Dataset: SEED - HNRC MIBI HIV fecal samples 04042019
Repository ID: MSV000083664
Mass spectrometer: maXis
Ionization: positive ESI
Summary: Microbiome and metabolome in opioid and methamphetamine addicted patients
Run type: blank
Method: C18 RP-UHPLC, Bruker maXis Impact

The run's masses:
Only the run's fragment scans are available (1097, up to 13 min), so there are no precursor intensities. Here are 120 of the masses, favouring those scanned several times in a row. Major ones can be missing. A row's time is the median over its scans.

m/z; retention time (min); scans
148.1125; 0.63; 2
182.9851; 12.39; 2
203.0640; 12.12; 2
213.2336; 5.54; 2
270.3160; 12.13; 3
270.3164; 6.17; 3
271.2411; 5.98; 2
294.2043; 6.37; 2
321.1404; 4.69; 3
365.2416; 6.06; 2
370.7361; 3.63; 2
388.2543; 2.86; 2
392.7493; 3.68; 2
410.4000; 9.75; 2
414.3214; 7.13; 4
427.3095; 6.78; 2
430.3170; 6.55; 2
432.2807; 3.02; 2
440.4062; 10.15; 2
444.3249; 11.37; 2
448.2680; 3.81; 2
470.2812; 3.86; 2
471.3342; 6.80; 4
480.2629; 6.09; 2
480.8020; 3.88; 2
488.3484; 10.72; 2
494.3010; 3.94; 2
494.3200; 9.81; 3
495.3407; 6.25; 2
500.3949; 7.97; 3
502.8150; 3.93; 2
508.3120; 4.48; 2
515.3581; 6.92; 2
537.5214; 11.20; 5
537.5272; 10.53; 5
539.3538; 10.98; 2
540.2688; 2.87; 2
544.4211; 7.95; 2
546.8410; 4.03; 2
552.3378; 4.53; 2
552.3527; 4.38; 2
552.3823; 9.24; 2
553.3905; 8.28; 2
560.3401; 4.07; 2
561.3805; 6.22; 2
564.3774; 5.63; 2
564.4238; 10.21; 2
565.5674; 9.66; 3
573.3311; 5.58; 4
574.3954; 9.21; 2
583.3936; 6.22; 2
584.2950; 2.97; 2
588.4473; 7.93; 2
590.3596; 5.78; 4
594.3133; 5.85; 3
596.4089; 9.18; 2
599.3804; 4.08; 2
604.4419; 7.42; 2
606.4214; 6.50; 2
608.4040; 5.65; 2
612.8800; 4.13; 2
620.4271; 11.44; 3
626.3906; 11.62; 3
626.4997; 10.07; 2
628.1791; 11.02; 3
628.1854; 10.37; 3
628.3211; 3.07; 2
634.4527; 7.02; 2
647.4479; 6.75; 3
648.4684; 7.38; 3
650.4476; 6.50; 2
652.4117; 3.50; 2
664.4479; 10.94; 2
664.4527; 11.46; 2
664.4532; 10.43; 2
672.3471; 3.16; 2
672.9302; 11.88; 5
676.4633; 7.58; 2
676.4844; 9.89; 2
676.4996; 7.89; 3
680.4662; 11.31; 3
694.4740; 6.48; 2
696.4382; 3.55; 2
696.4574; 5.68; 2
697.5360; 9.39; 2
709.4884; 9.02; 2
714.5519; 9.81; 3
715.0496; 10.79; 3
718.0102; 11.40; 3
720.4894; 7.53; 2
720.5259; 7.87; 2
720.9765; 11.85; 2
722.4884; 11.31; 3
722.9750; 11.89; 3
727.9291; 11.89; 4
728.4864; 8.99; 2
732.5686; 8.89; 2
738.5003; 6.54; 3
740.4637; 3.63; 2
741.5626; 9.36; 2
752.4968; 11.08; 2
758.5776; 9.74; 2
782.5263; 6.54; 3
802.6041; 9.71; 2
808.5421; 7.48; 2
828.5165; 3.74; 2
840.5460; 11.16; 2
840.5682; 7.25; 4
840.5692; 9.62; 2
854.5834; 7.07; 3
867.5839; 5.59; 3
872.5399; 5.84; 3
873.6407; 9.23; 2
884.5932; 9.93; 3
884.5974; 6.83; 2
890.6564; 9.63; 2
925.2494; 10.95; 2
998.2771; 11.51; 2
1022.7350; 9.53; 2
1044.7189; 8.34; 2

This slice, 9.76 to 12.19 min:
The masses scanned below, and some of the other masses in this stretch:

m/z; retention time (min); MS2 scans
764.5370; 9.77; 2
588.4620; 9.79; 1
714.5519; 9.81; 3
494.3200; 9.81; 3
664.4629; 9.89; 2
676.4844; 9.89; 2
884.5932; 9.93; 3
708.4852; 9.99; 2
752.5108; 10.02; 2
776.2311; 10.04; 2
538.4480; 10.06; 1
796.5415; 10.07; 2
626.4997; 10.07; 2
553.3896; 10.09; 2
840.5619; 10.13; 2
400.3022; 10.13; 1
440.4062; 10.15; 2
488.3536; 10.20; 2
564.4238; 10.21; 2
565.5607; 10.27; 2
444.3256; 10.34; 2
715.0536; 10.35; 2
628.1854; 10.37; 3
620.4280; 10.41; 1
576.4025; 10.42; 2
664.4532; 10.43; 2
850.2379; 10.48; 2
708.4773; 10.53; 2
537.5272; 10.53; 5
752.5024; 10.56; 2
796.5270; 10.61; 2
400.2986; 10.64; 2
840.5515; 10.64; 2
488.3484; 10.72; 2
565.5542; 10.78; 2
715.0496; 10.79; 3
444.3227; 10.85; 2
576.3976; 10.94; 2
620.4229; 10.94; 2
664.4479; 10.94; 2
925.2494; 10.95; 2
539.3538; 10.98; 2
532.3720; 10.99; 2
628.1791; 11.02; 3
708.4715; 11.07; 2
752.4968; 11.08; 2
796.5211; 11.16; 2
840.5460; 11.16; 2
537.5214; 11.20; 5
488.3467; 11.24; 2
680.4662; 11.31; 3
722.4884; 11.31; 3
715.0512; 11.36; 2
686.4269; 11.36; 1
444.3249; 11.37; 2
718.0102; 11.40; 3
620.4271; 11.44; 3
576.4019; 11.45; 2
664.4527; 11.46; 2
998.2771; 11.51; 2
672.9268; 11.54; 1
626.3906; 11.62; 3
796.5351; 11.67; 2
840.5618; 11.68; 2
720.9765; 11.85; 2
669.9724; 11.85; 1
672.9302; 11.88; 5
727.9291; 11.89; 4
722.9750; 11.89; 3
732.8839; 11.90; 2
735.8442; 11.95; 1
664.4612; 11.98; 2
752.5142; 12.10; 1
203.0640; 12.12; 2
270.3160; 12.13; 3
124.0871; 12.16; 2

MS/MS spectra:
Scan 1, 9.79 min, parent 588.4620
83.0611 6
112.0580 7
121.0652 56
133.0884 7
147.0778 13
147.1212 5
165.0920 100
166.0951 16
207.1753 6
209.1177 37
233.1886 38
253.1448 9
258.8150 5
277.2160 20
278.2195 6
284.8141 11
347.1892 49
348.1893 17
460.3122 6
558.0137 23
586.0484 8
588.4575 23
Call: Best ion formula, uncertain: C36H62NO5+.
Assigned peaks:
- m/z 588.4575 precursor
- m/z 277.2160 C18H29O2+
- m/z 253.1448 C14H21O4+
- m/z 209.1177 C12H17O3+
- m/z 207.1753 C14H23O+
- m/z 121.0652 C8H9O+
Chance of each structure for C36H58O5 [M+NH4]+:
- CCCCCCCCc1ccc(OCCOCCOCCOCCOc2ccc(CCCCCCCC)cc2)cc1 (0.26)
- other (0.74)

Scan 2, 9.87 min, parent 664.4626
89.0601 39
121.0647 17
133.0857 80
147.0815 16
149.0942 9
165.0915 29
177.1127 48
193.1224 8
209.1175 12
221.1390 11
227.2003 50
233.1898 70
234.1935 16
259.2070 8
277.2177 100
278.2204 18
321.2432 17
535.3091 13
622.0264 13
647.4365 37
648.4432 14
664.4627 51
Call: C34H66NO11+; most likely C34H62O11 as [M+NH4]+. No structure assigned.
Assigned peaks:
- m/z 664.4627 precursor
- m/z 647.4365 C34H63O11+ (loss of NH3)
- m/z 321.2432 C20H33O3+
- m/z 277.2177 C18H29O2+
- m/z 259.2070 C18H27O+
- m/z 233.1898 C16H25O+
- m/z 227.2003 C14H27O2+
- m/z 209.1175 C12H17O3+
- m/z 193.1224 C12H17O2+
- m/z 121.0647 C8H9O+
- m/z 89.0601 C4H9O2+
Chance of each structure for C34H62O11 [M+NH4]+:
- Oxtoxynol-10, CC(C)(C)CC(C)(C)c1ccc(OCCOCCOCCOCCOCCOCCOCCOCCOCCOCCO)cc1 (0.47)
- CCCCCCCCc1ccc(OCCOCCOCCOCCOCCOCCOCCOCCOCCOCCO)cc1 (0.09)
- CCCCCC(C)(C)c1ccc(OCCOCCOCCOCCOCCOCCOCCOCCOCCOCCO)cc1 (0.03)
- other (0.41)

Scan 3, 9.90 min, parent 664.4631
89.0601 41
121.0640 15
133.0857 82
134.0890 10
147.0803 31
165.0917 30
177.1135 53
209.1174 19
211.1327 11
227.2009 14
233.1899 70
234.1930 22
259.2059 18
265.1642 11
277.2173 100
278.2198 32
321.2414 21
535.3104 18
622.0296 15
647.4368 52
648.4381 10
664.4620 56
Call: C34H66NO11+; most likely C34H62O11 as [M+NH4]+. No structure assigned.
Assigned peaks:
- m/z 664.4620 precursor
- m/z 647.4368 C34H63O11+ (loss of NH3)
- m/z 535.3104 C26H47O11+
- m/z 321.2414 C20H33O3+
- m/z 277.2173 C18H29O2+
- m/z 265.1642 C12H25O6+
- m/z 259.2059 C18H27O+
- m/z 233.1899 C16H25O+
- m/z 227.2009 C14H27O2+
- m/z 211.1327 C12H19O3+
- m/z 209.1174 C12H17O3+
- m/z 89.0601 C4H9O2+
Chance of each structure for C34H62O11 [M+NH4]+:
- Oxtoxynol-10, CC(C)(C)CC(C)(C)c1ccc(OCCOCCOCCOCCOCCOCCOCCOCCOCCOCCO)cc1 (0.47)
- CCCCCCCCc1ccc(OCCOCCOCCOCCOCCOCCOCCOCCOCCOCCO)cc1 (0.09)
- CCCCCC(C)(C)c1ccc(OCCOCCOCCOCCOCCOCCOCCOCCOCCOCCO)cc1 (0.03)
- other (0.41)

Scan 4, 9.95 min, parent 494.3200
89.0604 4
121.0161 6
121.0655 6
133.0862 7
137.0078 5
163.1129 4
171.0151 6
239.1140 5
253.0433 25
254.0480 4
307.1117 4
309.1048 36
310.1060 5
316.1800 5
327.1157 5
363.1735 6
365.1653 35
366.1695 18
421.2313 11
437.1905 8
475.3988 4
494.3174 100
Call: Low-mass fragments fit 163.1129 C11H15O+, 121.0655 C8H9O+, 89.0604 C4H9O2+.

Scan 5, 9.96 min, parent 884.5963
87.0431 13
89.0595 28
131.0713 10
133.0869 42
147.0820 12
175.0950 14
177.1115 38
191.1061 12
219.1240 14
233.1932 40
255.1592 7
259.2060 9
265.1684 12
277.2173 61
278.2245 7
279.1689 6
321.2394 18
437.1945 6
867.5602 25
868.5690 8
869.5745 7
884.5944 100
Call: Low-mass fragments fit 89.0595 C4H9O2+.

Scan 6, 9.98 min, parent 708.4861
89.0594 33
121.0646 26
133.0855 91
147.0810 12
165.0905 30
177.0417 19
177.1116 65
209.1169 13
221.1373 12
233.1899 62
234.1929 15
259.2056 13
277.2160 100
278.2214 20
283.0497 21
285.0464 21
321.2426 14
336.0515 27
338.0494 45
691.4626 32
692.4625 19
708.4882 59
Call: Tentatively Octoxynol-11, CC(C)(C)CC(C)(C)c1ccc(OCCOCCOCCOCCOCCOCCOCCOCCOCCOCCOCCO)cc1 or a related isomer (C36H66O12, [M+NH4]+).
Assigned peaks:
- m/z 708.4882 precursor
- m/z 692.4625 C35H66NO12+ (loss of CH4)
- m/z 691.4626 C36H67O12+ (loss of NH3)
- m/z 321.2426 C20H33O3+
- m/z 285.0464 C8H13O11+
- m/z 277.2160 C18H29O2+
- m/z 259.2056 C18H27O+
- m/z 233.1899 C16H25O+
- m/z 209.1169 C12H17O3+
- m/z 177.0417 C9H7NO3+•
- m/z 121.0646 C8H9O+
- m/z 89.0594 C4H9O2+
Chance of each structure for C36H66O12 [M+NH4]+:
- Octoxynol-11, CC(C)(C)CC(C)(C)c1ccc(OCCOCCOCCOCCOCCOCCOCCOCCOCCOCCOCCO)cc1 (0.31)
- CCCCCCCCc1ccc(OCCOCCOCCOCCOCCOCCOCCOCCOCCOCCOCCO)cc1 (0.11)
- other (0.58)

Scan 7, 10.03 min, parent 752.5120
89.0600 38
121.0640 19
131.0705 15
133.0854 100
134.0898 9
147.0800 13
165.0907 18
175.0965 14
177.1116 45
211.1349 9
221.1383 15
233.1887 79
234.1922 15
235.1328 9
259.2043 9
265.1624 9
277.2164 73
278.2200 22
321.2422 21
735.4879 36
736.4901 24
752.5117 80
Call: Mass differences fit NH3 to 735.4879. Low-mass fragments fit 89.0600 C4H9O2+.

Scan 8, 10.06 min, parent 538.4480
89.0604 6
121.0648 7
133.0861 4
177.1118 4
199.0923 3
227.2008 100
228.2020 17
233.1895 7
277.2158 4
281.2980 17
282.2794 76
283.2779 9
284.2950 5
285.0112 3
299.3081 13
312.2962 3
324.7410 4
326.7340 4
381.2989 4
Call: Best ion formula, uncertain: C32H60NO5+.
Assigned peaks:
- m/z 284.2950 C18H38NO+
- m/z 282.2794 C18H36NO+
- m/z 233.1895 C16H25O+
- m/z 227.2008 C14H27O2+
- m/z 121.0648 C8H9O+
Chance of each structure for C32H56O5 [M+NH4]+:
- 2-[2-[2-(4-octylphenoxy)ethoxy]ethoxy]ethyl dodecanoate, CCCCCCCCCCCC(=O)OCCOCCOCCOc1ccc(CCCCCCCC)cc1 (0.14)
- other (0.86)

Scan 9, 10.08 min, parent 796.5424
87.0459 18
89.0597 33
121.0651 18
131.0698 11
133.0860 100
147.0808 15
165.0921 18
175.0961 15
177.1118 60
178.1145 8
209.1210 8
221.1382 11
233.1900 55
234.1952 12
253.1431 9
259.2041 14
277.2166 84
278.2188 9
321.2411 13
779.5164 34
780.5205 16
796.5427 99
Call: Tentatively Triton X-100.13, CC(C)(C)CC(C)(C)c1ccc(OCCOCCOCCOCCOCCOCCOCCOCCOCCOCCOCCOCCOCCO)cc1 or a related isomer (C40H74O14, [M+NH4]+).
Assigned peaks:
- m/z 796.5427 precursor
- m/z 779.5164 C40H75O14+ (loss of NH3)
- m/z 277.2166 C18H29O2+
- m/z 253.1431 C14H21O4+
- m/z 233.1900 C16H25O+
- m/z 121.0651 C8H9O+
- m/z 89.0597 C4H9O2+
Chance of each structure for C40H74O14 [M+NH4]+:
- Triton X-100.13, CC(C)(C)CC(C)(C)c1ccc(OCCOCCOCCOCCOCCOCCOCCOCCOCCOCCOCCOCCOCCO)cc1 (0.33)
- CCCCCCCCc1ccc(OCCOCCOCCOCCOCCOCCOCCOCCOCCOCCOCCOCCOCCO)cc1 (0.11)
- other (0.56)

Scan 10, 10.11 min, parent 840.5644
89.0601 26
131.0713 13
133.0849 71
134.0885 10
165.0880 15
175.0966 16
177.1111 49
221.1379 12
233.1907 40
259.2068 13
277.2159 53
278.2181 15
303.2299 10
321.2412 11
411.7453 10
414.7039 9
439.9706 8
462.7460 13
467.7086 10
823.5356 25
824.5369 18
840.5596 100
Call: Mass differences fit NH3 to 823.5356. Low-mass fragments fit 89.0601 C4H9O2+.

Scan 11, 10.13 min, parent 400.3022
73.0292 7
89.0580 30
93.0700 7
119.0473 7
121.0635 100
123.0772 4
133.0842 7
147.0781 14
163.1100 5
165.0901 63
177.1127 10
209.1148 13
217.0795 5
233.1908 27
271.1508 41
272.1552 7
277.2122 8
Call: Low-mass fragments fit 93.0700 C7H9+, 73.0292 C3H5O2+.

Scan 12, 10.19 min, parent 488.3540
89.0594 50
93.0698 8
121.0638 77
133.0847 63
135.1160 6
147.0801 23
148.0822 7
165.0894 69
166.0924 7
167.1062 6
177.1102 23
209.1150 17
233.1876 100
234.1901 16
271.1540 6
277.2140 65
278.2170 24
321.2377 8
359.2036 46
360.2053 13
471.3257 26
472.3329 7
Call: Low-mass fragments fit 93.0698 C7H9+, 89.0594 C4H9O2+.

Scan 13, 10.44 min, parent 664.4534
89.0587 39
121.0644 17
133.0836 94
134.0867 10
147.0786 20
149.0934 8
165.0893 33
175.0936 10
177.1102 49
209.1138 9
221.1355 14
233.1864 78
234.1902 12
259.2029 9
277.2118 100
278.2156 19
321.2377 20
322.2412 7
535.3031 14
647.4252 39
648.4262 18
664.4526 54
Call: Mass differences fit NH3 to 647.4252.

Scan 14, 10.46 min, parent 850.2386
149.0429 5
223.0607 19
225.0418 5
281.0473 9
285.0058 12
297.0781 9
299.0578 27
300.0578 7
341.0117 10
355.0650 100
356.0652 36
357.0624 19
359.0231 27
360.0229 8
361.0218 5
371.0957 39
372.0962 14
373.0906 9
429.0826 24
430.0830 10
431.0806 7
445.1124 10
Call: Reads as siloxane background ion.

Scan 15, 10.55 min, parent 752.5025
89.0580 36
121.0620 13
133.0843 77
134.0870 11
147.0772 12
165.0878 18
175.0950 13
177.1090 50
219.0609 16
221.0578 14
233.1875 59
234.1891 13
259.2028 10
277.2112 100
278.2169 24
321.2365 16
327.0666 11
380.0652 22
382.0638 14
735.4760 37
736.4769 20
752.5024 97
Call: Mass differences fit NH3 to 735.4760.

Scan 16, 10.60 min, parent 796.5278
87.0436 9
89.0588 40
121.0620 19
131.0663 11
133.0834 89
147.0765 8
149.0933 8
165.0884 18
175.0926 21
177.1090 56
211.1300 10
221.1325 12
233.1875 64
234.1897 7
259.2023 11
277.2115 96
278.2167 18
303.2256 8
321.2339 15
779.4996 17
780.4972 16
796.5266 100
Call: Mass differences fit NH3 to 779.4996. Low-mass fragments fit 87.0436 C4H7O2+.

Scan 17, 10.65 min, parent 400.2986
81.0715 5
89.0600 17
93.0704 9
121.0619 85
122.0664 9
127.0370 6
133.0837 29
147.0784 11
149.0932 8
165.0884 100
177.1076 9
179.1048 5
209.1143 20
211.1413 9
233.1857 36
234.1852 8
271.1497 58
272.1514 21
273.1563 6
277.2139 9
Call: Low-mass fragments fit 93.0704 C7H9+, 89.0600 C4H9O2+.

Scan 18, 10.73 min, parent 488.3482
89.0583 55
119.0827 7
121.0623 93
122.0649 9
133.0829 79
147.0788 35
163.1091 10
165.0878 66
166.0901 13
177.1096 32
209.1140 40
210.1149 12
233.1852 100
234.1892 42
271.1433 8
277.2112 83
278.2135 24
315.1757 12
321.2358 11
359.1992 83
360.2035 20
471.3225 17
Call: Mass differences fit NH3 to 471.3225.

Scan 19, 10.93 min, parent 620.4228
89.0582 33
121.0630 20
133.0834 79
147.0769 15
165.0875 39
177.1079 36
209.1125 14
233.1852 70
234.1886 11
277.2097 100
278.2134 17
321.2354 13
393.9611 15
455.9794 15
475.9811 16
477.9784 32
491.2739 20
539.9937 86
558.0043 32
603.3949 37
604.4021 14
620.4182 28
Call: Mass differences fit NH3 to 603.3949.

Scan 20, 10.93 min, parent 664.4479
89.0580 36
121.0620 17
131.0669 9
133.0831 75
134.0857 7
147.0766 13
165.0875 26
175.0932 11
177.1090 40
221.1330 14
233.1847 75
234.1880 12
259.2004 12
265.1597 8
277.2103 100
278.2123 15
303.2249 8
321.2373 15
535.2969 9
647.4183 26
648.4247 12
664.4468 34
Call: No confident match or formula.

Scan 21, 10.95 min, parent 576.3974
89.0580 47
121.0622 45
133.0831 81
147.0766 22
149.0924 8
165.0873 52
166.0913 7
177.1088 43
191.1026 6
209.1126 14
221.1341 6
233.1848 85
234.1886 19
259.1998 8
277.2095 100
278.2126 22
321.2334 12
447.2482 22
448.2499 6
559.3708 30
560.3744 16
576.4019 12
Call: Mass differences fit NH3 to 559.3708. Low-mass fragments fit 149.0924 C5H13N2O3+.

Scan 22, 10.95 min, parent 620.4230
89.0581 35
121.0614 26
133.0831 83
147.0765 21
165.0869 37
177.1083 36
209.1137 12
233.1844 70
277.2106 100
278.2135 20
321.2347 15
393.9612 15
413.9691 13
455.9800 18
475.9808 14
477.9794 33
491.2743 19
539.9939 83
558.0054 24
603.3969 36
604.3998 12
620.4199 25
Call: Mass differences fit NH3 to 603.3969.

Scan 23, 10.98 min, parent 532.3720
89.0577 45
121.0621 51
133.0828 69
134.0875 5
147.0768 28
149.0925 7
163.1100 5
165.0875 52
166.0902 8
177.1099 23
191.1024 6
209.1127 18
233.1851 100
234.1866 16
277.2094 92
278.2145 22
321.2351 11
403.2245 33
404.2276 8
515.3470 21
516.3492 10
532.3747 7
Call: Mass differences fit NH3 to 515.3470. Low-mass fragments fit 149.0925 C5H13N2O3+.

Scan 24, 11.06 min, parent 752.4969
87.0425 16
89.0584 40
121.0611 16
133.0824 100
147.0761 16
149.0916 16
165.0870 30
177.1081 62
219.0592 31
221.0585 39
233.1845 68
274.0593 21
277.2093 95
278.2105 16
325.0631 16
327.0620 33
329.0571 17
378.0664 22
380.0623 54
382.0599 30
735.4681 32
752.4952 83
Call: Low-mass fragments fit 149.0916 C5H13N2O3+.

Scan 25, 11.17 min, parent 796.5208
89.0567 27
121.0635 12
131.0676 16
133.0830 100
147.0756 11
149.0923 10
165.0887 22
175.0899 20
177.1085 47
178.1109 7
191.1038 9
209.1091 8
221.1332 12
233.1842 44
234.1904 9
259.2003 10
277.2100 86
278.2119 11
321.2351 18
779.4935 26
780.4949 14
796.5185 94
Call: Mass differences fit NH3 to 779.4935. Low-mass fragments fit 149.0923 C5H13N2O3+.

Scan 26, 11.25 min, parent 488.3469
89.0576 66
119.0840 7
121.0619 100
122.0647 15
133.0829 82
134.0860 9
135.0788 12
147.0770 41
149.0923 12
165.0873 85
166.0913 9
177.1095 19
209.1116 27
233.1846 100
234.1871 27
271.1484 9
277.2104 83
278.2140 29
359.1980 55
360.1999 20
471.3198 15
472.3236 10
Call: Mass differences fit NH3 to 471.3198. Low-mass fragments fit 149.0923 C5H13N2O3+.

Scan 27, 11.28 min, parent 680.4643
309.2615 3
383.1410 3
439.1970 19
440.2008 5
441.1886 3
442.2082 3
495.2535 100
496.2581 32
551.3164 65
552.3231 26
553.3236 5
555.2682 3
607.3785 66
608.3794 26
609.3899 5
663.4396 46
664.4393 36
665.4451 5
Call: Mass differences fit NH3 to 663.4396. Tentative formulas, best first: C45H62NO4+, score 0.11.

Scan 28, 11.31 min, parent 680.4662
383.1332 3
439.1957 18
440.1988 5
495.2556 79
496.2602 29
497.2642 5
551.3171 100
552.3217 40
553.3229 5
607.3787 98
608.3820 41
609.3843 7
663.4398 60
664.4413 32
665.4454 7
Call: Mass differences fit NH3 to 663.4398. Tentative formulas, best first: C45H62NO4+, score 0.22.

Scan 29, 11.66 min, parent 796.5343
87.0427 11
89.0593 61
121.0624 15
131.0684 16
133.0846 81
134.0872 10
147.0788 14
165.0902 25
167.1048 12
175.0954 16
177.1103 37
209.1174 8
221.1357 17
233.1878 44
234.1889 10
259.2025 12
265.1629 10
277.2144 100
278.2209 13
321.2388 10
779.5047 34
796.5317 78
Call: Low-mass fragments fit 89.0593 C4H9O2+.

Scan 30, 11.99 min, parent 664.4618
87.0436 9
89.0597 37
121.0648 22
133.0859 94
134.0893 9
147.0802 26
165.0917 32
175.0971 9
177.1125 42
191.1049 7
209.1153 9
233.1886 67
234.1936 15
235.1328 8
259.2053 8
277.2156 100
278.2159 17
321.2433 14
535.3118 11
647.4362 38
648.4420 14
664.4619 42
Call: C34H66NO11+; most likely C34H62O11 as [M+NH4]+. No structure assigned.
Assigned peaks:
- m/z 664.4619 precursor
- m/z 647.4362 C34H63O11+ (loss of NH3)
- m/z 535.3118 C26H47O11+
- m/z 321.2433 C20H33O3+
- m/z 277.2156 C18H29O2+
- m/z 259.2053 C18H27O+
- m/z 235.1328 C14H19O3+
- m/z 121.0648 C8H9O+
- m/z 89.0597 C4H9O2+
- m/z 87.0436 C4H7O2+
Chance of each structure for C34H62O11 [M+NH4]+:
- Oxtoxynol-10, CC(C)(C)CC(C)(C)c1ccc(OCCOCCOCCOCCOCCOCCOCCOCCOCCOCCO)cc1 (0.47)
- CCCCCCCCc1ccc(OCCOCCOCCOCCOCCOCCOCCOCCOCCOCCO)cc1 (0.09)
- CCCCCC(C)(C)c1ccc(OCCOCCOCCOCCOCCOCCOCCOCCOCCOCCO)cc1 (0.03)
- other (0.41)

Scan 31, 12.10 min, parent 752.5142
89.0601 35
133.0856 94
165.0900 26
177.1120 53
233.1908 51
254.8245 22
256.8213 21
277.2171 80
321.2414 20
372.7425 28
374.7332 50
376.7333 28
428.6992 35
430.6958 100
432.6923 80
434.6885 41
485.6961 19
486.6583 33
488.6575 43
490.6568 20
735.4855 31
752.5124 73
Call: C38H74NO13+; most likely C38H70O13 as [M+NH4]+. No structure assigned. Much of the strong signal is not assigned to this ion.

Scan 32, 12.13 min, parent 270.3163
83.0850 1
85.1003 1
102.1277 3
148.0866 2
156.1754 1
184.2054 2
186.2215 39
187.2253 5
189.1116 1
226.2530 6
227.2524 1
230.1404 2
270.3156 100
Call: Composition C18H40N+; not identified further.
Assigned peaks:
- m/z 270.3156 precursor
- m/z 226.2530 C15H32N+ (loss of C3H8)
- m/z 186.2215 C12H28N+ (loss of C6H12)
- m/z 184.2054 C12H26N+ (loss of C6H14)
- m/z 102.1277 C6H16N+

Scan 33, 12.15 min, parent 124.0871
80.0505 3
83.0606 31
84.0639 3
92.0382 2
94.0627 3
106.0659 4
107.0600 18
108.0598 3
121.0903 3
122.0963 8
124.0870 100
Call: Composition C6H10N3+; not identified further. Possibly formed in the source.
Assigned peaks:
- m/z 124.0870 precursor
- m/z 107.0600 C6H7N2+ (loss of NH3)
- m/z 83.0606 C4H7N2+ (loss of C2H3N)
- m/z 80.0505 C5H6N+ (loss of CH4N2)

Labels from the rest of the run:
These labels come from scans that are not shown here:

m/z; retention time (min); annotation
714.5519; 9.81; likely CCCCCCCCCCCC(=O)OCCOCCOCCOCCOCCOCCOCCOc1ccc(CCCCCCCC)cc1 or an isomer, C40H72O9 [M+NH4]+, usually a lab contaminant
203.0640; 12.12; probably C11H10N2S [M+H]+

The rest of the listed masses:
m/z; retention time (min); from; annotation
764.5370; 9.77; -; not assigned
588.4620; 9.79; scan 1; tentatively C36H62NO5+
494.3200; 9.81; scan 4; not assigned
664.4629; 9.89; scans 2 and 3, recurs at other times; probably C34H62O11 [M+NH4]+ (perhaps background, or a peak's tail)
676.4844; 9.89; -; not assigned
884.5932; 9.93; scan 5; not assigned
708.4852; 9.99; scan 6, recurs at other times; tentatively Octoxynol-11 or an isomer, C36H66O12 [M+NH4]+, usually a lab contaminant (perhaps background, or a peak's tail)
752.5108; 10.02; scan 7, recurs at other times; not assigned (perhaps background, or a peak's tail)
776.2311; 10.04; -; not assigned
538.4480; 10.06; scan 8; tentatively C32H60NO5+
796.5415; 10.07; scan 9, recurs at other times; tentatively Triton X-100.13 or an isomer, C40H74O14 [M+NH4]+, usually a lab contaminant (perhaps background, or a peak's tail)
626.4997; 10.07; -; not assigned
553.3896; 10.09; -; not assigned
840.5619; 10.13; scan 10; not assigned
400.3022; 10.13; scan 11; not assigned
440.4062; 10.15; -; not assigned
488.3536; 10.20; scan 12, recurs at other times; not assigned (perhaps background, or a peak's tail)
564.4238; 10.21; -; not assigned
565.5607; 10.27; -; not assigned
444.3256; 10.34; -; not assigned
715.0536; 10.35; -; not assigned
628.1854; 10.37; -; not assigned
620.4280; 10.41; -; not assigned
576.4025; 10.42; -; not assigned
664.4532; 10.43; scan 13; not assigned
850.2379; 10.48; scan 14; probably a siloxane background ion
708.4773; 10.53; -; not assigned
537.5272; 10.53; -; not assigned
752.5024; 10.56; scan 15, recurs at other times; not assigned (perhaps background, or a peak's tail)
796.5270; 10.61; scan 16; not assigned
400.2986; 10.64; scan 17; not assigned
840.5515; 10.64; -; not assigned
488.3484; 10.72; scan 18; not assigned
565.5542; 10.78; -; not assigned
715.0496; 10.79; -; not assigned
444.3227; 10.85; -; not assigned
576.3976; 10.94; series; likely a PEG-type polymer or detergent, in a series with steps of C2H4O
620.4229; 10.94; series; likely a PEG-type polymer or detergent, in a series with steps of C2H4O
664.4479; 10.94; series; likely a PEG-type polymer or detergent, in a series with steps of C2H4O
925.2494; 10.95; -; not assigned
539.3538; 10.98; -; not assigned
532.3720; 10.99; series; likely a PEG-type polymer or detergent, in a series with steps of C2H4O
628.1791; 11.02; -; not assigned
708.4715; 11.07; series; likely a PEG-type polymer or detergent, in a series with steps of C2H4O
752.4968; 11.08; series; likely a PEG-type polymer or detergent, in a series with steps of C2H4O
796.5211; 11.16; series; likely a PEG-type polymer or detergent, in a series with steps of C2H4O
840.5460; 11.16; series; likely a PEG-type polymer or detergent, in a series with steps of C2H4O
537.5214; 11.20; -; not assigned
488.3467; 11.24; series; likely a PEG-type polymer or detergent, in a series with steps of C2H4O
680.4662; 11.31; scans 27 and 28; not assigned
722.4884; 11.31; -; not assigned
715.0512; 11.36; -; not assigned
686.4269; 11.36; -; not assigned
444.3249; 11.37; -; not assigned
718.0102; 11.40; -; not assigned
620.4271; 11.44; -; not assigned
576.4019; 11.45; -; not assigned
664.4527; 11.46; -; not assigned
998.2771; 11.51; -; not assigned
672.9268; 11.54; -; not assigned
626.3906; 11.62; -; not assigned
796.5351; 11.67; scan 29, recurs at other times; not assigned (perhaps background, or a peak's tail)
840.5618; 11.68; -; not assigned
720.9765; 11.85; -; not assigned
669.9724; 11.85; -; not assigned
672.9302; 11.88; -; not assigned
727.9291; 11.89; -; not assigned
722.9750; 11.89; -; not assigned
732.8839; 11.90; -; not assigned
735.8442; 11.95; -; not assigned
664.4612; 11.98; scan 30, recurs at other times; probably C34H62O11 [M+NH4]+ (perhaps background, or a peak's tail)
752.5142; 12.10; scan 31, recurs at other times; probably C38H70O13 [M+NH4]+ (the spectrum may be mixed) (perhaps background, or a peak's tail)
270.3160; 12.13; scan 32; C18H40N+
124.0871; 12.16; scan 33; C6H10N3+